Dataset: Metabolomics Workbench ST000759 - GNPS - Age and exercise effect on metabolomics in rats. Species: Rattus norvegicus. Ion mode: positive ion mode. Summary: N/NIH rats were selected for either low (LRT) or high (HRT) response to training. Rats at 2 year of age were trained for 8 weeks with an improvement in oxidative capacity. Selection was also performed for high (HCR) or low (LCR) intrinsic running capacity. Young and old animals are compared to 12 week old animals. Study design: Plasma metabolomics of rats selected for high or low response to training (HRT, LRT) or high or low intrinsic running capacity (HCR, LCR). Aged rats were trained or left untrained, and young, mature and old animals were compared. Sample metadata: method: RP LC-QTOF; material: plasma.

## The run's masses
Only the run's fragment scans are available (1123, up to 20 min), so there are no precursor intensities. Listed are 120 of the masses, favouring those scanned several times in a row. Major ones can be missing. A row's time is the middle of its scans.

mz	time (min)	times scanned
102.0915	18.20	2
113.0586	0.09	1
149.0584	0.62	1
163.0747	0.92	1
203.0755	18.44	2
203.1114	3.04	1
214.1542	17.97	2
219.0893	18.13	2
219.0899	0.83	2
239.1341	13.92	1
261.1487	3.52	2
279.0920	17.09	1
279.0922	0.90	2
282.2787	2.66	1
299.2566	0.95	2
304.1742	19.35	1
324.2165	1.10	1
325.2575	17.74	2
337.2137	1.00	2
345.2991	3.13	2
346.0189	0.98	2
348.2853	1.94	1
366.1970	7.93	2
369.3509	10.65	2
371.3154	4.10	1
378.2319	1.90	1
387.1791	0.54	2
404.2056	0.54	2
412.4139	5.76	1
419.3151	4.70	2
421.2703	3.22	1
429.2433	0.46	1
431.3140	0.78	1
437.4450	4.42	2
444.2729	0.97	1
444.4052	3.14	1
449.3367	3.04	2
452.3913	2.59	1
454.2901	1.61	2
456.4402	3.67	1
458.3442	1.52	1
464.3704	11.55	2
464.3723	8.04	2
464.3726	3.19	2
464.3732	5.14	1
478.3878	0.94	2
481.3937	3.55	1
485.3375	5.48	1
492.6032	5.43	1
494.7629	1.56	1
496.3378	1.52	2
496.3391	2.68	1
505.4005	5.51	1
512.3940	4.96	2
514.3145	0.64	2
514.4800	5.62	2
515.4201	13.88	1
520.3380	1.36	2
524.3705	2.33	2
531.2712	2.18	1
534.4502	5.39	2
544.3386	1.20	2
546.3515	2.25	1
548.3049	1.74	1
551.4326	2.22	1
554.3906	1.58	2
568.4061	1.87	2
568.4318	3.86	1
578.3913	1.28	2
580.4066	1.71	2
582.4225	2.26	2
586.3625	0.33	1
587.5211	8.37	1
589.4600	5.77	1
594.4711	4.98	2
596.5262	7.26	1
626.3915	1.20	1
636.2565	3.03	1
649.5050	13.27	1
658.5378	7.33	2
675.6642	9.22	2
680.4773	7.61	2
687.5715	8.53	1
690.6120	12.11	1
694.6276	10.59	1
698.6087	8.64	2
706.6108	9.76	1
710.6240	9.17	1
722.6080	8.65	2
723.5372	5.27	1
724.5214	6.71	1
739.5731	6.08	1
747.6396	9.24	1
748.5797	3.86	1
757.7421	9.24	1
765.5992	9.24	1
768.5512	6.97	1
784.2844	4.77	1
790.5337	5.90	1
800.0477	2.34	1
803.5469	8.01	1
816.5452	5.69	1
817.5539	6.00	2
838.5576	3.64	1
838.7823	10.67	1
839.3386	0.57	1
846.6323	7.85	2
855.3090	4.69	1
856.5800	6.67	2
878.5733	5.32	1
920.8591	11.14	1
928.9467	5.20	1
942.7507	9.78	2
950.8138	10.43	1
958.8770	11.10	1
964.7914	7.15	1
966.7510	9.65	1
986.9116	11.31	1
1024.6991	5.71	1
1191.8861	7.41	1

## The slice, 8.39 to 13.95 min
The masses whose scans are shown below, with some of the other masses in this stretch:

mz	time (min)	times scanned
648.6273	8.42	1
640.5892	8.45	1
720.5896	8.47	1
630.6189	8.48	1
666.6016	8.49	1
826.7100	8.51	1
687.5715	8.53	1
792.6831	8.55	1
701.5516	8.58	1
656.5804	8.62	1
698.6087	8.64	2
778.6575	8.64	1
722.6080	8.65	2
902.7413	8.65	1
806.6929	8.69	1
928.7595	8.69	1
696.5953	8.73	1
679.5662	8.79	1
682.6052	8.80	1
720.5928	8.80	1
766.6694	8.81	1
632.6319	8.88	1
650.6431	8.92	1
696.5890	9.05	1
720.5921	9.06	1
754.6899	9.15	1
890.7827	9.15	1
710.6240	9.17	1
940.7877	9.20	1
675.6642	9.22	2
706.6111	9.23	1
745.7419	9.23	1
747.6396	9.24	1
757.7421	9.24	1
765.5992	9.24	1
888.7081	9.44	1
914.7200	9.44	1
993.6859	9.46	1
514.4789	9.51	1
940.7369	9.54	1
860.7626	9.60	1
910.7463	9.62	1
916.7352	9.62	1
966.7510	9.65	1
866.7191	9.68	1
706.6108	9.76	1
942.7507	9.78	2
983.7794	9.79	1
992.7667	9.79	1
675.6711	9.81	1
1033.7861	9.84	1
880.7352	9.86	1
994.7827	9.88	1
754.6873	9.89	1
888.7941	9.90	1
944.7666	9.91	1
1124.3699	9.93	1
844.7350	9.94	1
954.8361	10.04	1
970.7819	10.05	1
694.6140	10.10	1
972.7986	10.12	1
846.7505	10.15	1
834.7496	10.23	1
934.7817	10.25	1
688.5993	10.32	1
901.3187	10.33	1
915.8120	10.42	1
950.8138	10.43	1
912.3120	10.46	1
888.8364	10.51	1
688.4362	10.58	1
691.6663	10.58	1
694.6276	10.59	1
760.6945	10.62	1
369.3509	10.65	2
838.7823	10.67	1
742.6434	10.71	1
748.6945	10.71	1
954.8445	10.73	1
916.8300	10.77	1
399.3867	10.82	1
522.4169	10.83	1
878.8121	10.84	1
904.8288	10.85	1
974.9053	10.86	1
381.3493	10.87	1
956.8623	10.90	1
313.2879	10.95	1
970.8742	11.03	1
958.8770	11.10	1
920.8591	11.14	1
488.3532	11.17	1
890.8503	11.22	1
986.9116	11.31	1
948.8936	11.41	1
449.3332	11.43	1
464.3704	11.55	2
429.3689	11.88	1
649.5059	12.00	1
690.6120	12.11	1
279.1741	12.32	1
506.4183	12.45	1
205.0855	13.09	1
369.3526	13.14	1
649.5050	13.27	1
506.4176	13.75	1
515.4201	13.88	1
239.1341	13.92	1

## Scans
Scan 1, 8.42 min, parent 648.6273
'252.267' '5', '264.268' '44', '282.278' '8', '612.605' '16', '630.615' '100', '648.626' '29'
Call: Level 3: Cer 18:1;O2/24:1 | C42H81NO3 | [M+H]+. Double-bond positions are not determined.
Annotated peaks:
648.626 precursor
630.615 C42H80NO2+ (H2O lost)
612.605 C42H78NO+ (2 H2O lost)
282.278 C18H36NO+
264.268 C18H34N+
252.267 C17H34N+

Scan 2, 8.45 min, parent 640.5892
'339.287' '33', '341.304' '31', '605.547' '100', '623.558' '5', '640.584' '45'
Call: Likely formula C39H74O5 ([M+NH4]+, ion C39H78NO5+). (p = 1.00). Class: Glycerolipids.
Annotated peaks:
640.584 precursor
623.558 C39H75O5+ (NH3 lost)
605.547 C39H73O4+ (H2O + NH3 lost)
341.304 C21H41O3+
339.287 C21H39O3+

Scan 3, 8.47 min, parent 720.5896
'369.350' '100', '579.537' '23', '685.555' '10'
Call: Ion formula C47H78NO4+; adduct and structure open. (p = 0.96). Class: Steroids and steroid derivatives.
Annotated peaks:
685.555 C47H73O3+ (H2O + NH3 lost)
369.350 C27H45+

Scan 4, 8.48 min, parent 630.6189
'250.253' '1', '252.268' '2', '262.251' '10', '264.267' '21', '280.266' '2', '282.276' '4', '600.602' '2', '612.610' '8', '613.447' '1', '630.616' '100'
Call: Appears at about the same time as scan 1, and the two masses fit one molecule, C42H81NO3, as [M+H]+ there and [M+H-H2O]+ here. That would make the ion C42H80NO2+.
Annotated peaks:
630.616 precursor
612.610 C42H78NO+ (H2O lost)
264.267 C18H34N+
262.251 C18H32N+
252.268 C17H34N+
250.253 C17H32N+

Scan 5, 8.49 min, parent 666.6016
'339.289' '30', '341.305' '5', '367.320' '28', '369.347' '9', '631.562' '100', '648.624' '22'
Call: Lipid: DG 18:1_20:1 (C41H76O5, [M+NH4]+).
Annotated peaks:
631.562 C41H75O4+ (H2O + NH3 lost)
367.320 C23H43O3+
341.305 C21H41O3+
339.289 C21H39O3+

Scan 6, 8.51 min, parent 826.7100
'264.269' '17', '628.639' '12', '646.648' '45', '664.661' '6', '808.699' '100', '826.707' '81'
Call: Likely formula C49H95NO8 ([M+H]+, ion C49H96NO8+). (p = 0.99). Class: Sphingolipids.
Annotated peaks:
826.707 precursor
808.699 C49H94NO7+ (H2O lost)
664.661 C43H86NO3+ (C6H10O5 lost)
646.648 C43H84NO2+ (C6H12O6 lost)
628.639 C43H82NO+ (C6H14O7 lost)
264.269 C18H34N+

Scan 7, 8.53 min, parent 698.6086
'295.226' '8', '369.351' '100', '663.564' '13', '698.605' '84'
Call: Likely formula C45H76O4 ([M+NH4]+, ion C45H80NO4+). (p = 0.99). Class: Steroids and steroid derivatives.
Annotated peaks:
698.605 precursor
369.351 C27H45+
295.226 C18H31O3+

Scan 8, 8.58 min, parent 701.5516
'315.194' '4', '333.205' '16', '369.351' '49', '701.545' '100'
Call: Ion formula C47H73O4+; adduct and structure open. (p = 0.91). Class: Steroids and steroid derivatives.
Annotated peaks:
701.545 precursor
369.351 C27H45+
333.205 C20H29O4+
315.194 C20H27O3+

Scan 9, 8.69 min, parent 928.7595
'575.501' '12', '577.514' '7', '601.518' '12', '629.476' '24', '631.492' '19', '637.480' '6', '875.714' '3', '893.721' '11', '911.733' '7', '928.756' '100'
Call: Likely formula C57H98O8 ([M+NH4]+, ion C57H102NO8+). (p = 0.93). Class: Glycerolipids.
Annotated peaks:
928.756 precursor
911.733 C57H99O8+ (NH3 lost)
893.721 C57H97O7+ (H2O + NH3 lost)
875.714 C57H95O6+ (2 H2O + NH3 lost)
631.492 C39H67O6+
629.476 C39H65O6+
601.518 C39H69O4+
575.501 C37H67O4+

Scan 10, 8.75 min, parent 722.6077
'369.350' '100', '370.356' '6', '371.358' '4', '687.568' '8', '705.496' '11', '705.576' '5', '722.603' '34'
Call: Probably CE 20:4;O2, C47H76O4, as [M+NH4]+. (p = 0.87).
Annotated peaks:
722.603 precursor
687.568 C47H75O3+ (H2O + NH3 lost)
369.350 C27H45+

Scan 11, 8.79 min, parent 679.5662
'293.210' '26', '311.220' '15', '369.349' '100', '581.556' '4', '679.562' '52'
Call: Ion formula C45H75O4+; adduct and structure open. (p = 0.98).
Annotated peaks:
679.562 precursor
369.349 C27H45+
311.220 C18H31O4+
293.210 C18H29O3+

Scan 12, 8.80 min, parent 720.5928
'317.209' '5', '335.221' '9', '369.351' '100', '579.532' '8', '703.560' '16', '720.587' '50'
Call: Tentatively CCCCCC(O)C=CC1C(=O)C=CC1CC=CCCCC(=O)OC1CCC2(C)C(=CCC3C2CCC2(C)C(C(C)CCCC(C)C)CCC32)C1 (C47H74O4, [M+NH4]+). (p = 0.62). Class: Steroids and steroid derivatives.
Structure candidates for C47H74O4 [M+NH4]+, most likely first:
CCCCCC(O)C=CC1C(=O)C=CC1CC=CCCCC(=O)OC1CCC2(C)C(=CCC3C2CCC2(C)C(C(C)CCCC(C)C)CCC32)C1: 62%
none of these: 38%
Annotated peaks:
720.587 precursor
579.532 C37H71O4+ (C10H7N lost)
369.351 C27H45+
335.221 C20H31O4+

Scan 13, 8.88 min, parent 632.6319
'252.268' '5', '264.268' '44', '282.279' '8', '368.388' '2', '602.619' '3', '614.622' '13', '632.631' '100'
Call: Ion formula C42H82NO2+; adduct and structure open. (p = 1.00).
Annotated peaks:
632.631 precursor
614.622 C42H80NO+ (H2O lost)
602.619 C41H80NO+ (CH2O lost)
368.388 C24H50NO+
282.279 C18H36NO+
264.268 C18H34N+
252.268 C17H34N+

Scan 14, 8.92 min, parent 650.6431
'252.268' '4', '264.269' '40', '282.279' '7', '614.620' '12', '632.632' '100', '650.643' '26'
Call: Lipid: Cer 18:1;O2/24:0 (C42H83NO3, [M+H]+).
Annotated peaks:
650.643 precursor
632.632 C42H82NO2+ (H2O lost)
614.620 C42H80NO+ (2 H2O lost)
282.279 C18H36NO+
264.269 C18H34N+
252.268 C17H34N+

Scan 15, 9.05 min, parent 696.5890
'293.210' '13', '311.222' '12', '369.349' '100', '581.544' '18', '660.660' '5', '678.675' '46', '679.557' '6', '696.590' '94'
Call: Likely formula C45H74O4 ([M+NH4]+, ion C45H78NO4+). (p = 0.95). Class: Steroids and steroid derivatives.
Annotated peaks:
696.590 precursor
369.349 C27H45+
311.222 C18H31O4+
293.210 C18H29O3+

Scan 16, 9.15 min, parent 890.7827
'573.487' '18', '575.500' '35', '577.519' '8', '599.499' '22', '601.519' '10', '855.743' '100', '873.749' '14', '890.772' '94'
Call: Likely formula C55H100O7 ([M+NH4]+, ion C55H104NO7+). (p = 0.98). Class: Glycerolipids.
Annotated peaks:
890.772 precursor
873.749 C55H101O7+ (NH3 lost)
855.743 C55H99O6+ (H2O + NH3 lost)
601.519 C39H69O4+
577.519 C37H69O4+
575.500 C37H67O4+
573.487 C37H65O4+

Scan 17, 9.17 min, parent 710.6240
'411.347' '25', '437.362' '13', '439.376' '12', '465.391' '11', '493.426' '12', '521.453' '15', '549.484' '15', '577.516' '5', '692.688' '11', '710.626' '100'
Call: triacylglycerol; TG 40:1; C43H80O6; [M+NH4]+.
Annotated peaks:
710.626 precursor
577.516 C37H69O4+ (C6H15NO2 lost)
549.484 C35H65O4+ (C8H19NO2 lost)
521.453 C33H61O4+ (C10H23NO2 lost)
493.426 C31H57O4+
465.391 C29H53O4+
439.376 C27H51O4+
437.362 C27H49O4+
411.347 C25H47O4+

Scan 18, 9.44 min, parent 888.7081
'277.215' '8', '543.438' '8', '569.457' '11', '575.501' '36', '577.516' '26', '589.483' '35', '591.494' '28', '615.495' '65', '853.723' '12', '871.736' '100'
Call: Ion formula C57H94NO6+; adduct and structure open. (p = 0.98). Class: Glycerolipids.
Annotated peaks:
615.495 C39H67O5+
591.494 C37H67O5+
589.483 C37H65O5+
577.516 C37H69O4+
575.501 C37H67O4+
569.457 C37H61O4+
543.438 C35H59O4+
277.215 C18H29O2+

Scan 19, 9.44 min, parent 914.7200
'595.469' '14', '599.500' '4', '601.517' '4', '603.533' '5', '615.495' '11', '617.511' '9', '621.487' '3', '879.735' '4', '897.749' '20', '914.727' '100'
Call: [M+NH4]+ of TG 56:11, C59H92O6 (rule-based lipid annotation). Only the total of carbons and double bonds is known.
Annotated peaks:
914.727 precursor
621.487 C41H65O4+
617.511 C39H69O5+
615.495 C39H67O5+
603.533 C39H71O4+
601.517 C39H69O4+
599.500 C39H67O4+
595.469 C39H63O4+

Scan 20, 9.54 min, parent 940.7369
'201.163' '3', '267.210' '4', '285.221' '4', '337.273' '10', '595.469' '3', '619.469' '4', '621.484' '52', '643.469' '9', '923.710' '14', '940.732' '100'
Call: Lipid: TG 58:12 (C61H94O6, [M+NH4]+).
Annotated peaks:
940.732 precursor
923.710 C61H95O6+ (NH3 lost)
643.469 C43H63O4+
621.484 C41H65O4+
619.469 C41H63O4+
595.469 C39H63O4+
337.273 C21H37O3+
285.221 C20H29O+
267.210 C20H27+
201.163 C15H21+

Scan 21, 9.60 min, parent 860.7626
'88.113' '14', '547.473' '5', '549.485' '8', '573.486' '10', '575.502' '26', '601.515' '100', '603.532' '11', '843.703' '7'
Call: Ion formula C54H102NO6+; adduct and structure open. (p = 0.99). Class: Glycerolipids.
Annotated peaks:
603.532 C39H71O4+
601.515 C39H69O4+
575.502 C37H67O4+
573.486 C37H65O4+
549.485 C35H65O4+
547.473 C35H63O4+

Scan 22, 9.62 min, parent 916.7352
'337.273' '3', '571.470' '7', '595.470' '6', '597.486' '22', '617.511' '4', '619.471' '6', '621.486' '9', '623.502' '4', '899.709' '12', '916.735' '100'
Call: [M+NH4]+ of TG 56:10, C59H94O6 (rule-based lipid annotation).
Annotated peaks:
916.735 precursor
899.709 C59H95O6+ (NH3 lost)
623.502 C41H67O4+
621.486 C41H65O4+
619.471 C41H63O4+
617.511 C39H69O5+
597.486 C39H65O4+
595.470 C39H63O4+
571.470 C37H63O4+
337.273 C21H37O3+

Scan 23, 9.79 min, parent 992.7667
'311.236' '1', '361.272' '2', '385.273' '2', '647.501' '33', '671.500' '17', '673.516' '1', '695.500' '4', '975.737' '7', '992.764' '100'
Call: Lipid: TG 62:14 (C65H98O6, [M+NH4]+).
Annotated peaks:
992.764 precursor
975.737 C65H99O6+ (NH3 lost)
695.500 C47H67O4+
673.516 C45H69O4+
671.500 C45H67O4+
647.501 C43H67O4+
385.273 C25H37O3+
361.272 C23H37O3+
311.236 C22H31O+

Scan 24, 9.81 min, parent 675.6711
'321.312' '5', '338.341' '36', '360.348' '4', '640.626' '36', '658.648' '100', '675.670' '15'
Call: Mass differences fit NH3 to 658.648. Formula candidates: C44H87N2O2+ 0.78. Under C44H87N2O2+: assigned product ions: 658.648 C44H84NO2+, 338.341 C22H44NO+. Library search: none.

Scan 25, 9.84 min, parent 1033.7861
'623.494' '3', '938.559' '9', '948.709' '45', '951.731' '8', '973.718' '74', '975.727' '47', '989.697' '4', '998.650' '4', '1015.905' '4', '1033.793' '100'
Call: Tentative composition C67H105N2O6+. This ion alone may not settle the call. (p = 0.69).
Annotated peaks:
1033.793 precursor
975.727 C64H97NO6+•
973.718 C64H95NO6+•
951.731 C65H95N2O3+
948.709 C62H94NO6+ (C5H11N lost)
623.494 C43H63N2O+

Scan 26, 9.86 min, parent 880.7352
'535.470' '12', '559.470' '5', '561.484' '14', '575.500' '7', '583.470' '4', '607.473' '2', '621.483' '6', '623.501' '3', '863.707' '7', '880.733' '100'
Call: triacylglycerol; TG 53:7; C56H94O6; [M+NH4]+.
Annotated peaks:
880.733 precursor
863.707 C56H95O6+ (NH3 lost)
623.501 C41H67O4+
607.473 C40H63O4+
583.470 C38H63O4+
575.500 C37H67O4+
561.484 C36H65O4+
559.470 C36H63O4+
535.470 C34H63O4+

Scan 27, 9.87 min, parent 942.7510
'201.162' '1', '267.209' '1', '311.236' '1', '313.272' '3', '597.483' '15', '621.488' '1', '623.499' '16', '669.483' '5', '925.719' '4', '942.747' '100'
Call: Ion formula C61H100NO6+; adduct and structure open.

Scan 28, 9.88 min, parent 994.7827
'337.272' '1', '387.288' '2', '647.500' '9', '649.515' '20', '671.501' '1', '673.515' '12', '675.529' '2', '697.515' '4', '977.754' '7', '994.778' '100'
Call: Level 3: TG 62:13 | C65H100O6 | [M+NH4]+.
Annotated peaks:
994.778 precursor
977.754 C65H101O6+ (NH3 lost)
697.515 C47H69O4+
673.515 C45H69O4+
671.501 C45H67O4+
649.515 C43H69O4+
647.500 C43H67O4+
387.288 C25H39O3+
337.272 C21H37O3+

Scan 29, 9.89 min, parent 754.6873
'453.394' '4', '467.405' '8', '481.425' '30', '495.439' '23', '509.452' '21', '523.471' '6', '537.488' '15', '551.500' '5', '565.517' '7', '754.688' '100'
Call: Lipid: TG 43:0 (C46H88O6, [M+NH4]+). Sum composition; the individual chains are not resolved.
Annotated peaks:
754.688 precursor
565.517 C36H69O4+ (C10H23NO2 lost)
551.500 C35H67O4+
537.488 C34H65O4+
523.471 C33H63O4+
495.439 C31H59O4+
481.425 C30H57O4+
453.394 C28H53O4+

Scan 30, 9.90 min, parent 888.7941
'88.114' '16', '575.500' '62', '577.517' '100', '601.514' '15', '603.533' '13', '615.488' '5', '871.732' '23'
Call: Ion formula C56H106NO6+; adduct and structure open. (p = 0.91).
Annotated peaks:
603.533 C39H71O4+
577.517 C37H69O4+
575.500 C37H67O4+

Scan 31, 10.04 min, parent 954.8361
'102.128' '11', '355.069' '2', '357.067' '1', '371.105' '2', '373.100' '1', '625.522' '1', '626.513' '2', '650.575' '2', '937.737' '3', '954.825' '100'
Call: Fragments with one fitting formula: 102.128 C6H16N+. No confident formula. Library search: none.

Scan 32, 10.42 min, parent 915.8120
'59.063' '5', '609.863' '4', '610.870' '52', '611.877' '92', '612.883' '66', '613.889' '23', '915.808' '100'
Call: Tentative composition C57H107N2O6+. This ion alone may not settle the call. Much of the strong signal is not assigned to this ion.

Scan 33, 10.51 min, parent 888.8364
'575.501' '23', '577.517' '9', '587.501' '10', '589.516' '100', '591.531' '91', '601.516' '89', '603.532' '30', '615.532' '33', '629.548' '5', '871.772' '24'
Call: No confident formula. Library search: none. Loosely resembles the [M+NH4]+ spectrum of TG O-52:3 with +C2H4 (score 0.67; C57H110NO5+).

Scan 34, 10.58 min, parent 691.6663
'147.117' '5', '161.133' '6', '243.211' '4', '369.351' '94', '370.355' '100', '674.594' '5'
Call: Fragments with one fitting formula: 161.133 C12H17+. Formula candidates: C44H87N2O3+ 0.13. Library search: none.

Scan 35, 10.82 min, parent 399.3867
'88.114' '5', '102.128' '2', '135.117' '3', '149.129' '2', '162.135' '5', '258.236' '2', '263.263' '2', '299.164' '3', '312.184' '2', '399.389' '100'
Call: Fragments with one fitting formula: 135.117 C10H15+, 102.128 C6H16N+. No confident formula. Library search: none.

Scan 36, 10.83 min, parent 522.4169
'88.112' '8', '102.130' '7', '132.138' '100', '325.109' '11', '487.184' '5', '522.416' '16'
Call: Fragments with one fitting formula: 132.138 C7H18NO+, 88.112 C5H14N+. No confident formula. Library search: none.

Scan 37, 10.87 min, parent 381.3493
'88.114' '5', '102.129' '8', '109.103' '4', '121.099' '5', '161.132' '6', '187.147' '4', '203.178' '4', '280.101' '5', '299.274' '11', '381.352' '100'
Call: Fragments with one fitting formula: 161.132 C12H17+, 102.129 C6H16N+. No confident formula. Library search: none.

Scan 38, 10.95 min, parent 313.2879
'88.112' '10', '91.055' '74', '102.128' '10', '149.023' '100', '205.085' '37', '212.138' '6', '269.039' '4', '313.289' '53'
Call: Fragments with one fitting formula: 102.128 C6H16N+, 91.055 C7H7+, 88.112 C5H14N+. Possible markers: 91.055 (benzyl or tropylium). No confident formula. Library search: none.

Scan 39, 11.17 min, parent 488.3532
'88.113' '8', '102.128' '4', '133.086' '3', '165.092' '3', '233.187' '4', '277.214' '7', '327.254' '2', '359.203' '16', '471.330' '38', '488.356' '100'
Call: Mass differences fit NH3 to 471.330. Fragments with one fitting formula: 133.086 C6H13O3+, 102.128 C6H16N+. No confident formula. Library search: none.

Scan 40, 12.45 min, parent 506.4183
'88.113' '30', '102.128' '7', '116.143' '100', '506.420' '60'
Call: Fragments with one fitting formula: 116.143 C7H18N+, 102.128 C6H16N+. No confident formula. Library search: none.

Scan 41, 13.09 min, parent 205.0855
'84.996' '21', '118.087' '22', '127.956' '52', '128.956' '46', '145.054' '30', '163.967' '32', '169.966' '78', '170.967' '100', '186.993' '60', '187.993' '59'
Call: Tentative composition C12H13O3+. This spectrum alone may not be enough to confirm it. Much of the strong signal is not assigned to this ion.

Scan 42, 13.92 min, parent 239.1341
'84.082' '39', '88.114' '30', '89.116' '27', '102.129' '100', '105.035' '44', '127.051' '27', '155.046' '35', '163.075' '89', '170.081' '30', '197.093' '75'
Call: No confident formula. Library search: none.

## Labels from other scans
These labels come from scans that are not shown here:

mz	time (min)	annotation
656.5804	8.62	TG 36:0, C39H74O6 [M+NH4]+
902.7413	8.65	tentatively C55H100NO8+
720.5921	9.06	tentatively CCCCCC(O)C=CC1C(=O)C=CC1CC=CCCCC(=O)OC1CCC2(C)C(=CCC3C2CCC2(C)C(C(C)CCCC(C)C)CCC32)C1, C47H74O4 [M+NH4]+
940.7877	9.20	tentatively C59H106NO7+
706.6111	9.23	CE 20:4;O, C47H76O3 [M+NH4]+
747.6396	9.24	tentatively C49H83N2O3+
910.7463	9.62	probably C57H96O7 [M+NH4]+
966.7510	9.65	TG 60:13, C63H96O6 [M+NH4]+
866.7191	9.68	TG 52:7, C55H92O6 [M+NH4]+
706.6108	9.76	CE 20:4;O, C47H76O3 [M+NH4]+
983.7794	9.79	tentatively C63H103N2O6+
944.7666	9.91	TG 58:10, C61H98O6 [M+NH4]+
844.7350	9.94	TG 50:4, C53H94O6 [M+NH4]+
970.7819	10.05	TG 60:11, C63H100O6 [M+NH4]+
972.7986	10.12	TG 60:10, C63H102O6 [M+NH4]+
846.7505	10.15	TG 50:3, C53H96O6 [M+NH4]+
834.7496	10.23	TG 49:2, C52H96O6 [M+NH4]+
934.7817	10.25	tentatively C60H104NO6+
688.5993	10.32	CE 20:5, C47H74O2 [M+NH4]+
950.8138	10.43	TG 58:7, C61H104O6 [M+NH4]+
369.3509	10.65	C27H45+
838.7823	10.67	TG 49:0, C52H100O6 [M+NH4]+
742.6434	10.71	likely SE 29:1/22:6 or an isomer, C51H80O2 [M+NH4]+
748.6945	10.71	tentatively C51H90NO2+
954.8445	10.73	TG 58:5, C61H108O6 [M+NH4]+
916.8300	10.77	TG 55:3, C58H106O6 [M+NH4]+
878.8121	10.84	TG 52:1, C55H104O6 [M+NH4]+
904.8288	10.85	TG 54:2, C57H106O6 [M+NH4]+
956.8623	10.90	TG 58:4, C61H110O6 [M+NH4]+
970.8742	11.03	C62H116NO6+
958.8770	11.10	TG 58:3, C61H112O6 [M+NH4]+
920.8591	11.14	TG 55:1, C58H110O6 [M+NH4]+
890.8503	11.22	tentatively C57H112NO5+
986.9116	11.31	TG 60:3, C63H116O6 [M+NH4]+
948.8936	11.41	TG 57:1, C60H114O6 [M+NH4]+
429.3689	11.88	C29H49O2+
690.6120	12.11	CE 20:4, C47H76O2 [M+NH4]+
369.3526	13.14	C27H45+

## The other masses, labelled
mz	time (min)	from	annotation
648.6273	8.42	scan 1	Cer 18:1;O2/24:1, C42H81NO3 [M+H]+
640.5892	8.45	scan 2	probably C39H74O5 [M+NH4]+
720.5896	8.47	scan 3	C47H78NO4+
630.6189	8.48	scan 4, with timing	probably [M+H-H2O]+ of the molecule that gives 648.6273 (Cer 18:1;O2/24:1)
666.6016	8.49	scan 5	DG 18:1_20:1, C41H76O5 [M+NH4]+
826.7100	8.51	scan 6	probably C49H95NO8 [M+H]+
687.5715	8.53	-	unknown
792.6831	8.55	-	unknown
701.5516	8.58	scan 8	C47H73O4+
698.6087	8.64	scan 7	probably C45H76O4 [M+NH4]+
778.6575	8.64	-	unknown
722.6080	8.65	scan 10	likely CE 20:4;O2, C47H76O4 [M+NH4]+
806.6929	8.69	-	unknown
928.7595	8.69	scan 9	probably C57H98O8 [M+NH4]+
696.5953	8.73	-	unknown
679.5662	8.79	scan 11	C45H75O4+
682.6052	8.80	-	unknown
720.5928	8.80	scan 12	tentatively CCCCCC(O)C=CC1C(=O)C=CC1CC=CCCCC(=O)OC1CCC2(C)C(=CCC3C2CCC2(C)C(C(C)CCCC(C)C)CCC32)C1, C47H74O4 [M+NH4]+
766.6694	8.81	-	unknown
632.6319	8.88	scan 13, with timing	probably [M+H-H2O]+ of the molecule that gives 650.6431 (Cer 18:1;O2/24:0)
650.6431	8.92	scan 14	Cer 18:1;O2/24:0, C42H83NO3 [M+H]+
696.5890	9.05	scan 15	probably C45H74O4 [M+NH4]+
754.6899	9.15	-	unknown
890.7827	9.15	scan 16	probably C55H100O7 [M+NH4]+
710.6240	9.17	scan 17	TG 40:1, C43H80O6 [M+NH4]+
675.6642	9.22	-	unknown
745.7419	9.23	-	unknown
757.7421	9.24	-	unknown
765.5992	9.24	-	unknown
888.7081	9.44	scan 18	C57H94NO6+
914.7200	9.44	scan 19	TG 56:11, C59H92O6 [M+NH4]+
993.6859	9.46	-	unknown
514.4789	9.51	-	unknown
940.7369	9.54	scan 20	TG 58:12, C61H94O6 [M+NH4]+
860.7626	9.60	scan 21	C54H102NO6+
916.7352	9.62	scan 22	TG 56:10, C59H94O6 [M+NH4]+
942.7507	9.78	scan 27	probably C61H100NO6+
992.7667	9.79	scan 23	TG 62:14, C65H98O6 [M+NH4]+
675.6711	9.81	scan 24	unknown
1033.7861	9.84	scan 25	tentatively C67H105N2O6+
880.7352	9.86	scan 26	TG 53:7, C56H94O6 [M+NH4]+
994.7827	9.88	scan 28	TG 62:13, C65H100O6 [M+NH4]+
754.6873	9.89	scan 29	TG 43:0, C46H88O6 [M+NH4]+
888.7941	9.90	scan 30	C56H106NO6+
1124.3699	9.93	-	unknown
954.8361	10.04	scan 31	unknown
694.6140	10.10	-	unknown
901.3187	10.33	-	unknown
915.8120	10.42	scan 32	tentatively C57H107N2O6+ (the spectrum may be mixed)
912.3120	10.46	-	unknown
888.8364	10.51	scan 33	unknown
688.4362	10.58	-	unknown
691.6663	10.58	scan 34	unknown
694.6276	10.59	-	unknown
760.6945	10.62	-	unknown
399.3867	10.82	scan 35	unknown
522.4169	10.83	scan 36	unknown
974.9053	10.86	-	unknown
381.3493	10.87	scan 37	unknown
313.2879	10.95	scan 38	unknown
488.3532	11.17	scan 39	unknown
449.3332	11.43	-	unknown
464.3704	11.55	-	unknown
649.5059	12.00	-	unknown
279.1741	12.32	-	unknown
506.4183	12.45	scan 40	unknown
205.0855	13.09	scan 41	tentatively C12H13O3+ (the spectrum may be mixed)
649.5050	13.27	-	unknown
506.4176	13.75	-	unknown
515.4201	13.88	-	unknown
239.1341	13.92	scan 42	unknown

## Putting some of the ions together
- At 8.42 min, 2 masses probably come from one molecule, Cer 18:1;O2/24:1 (C42H81NO3): 648.6273 [M+H]+ and 630.6189 [M+H-H2O]+.
- At 8.92 min, 2 masses probably come from one molecule, Cer 18:1;O2/24:0 (C42H83NO3): 650.6431 [M+H]+ and 632.6319 [M+H-H2O]+.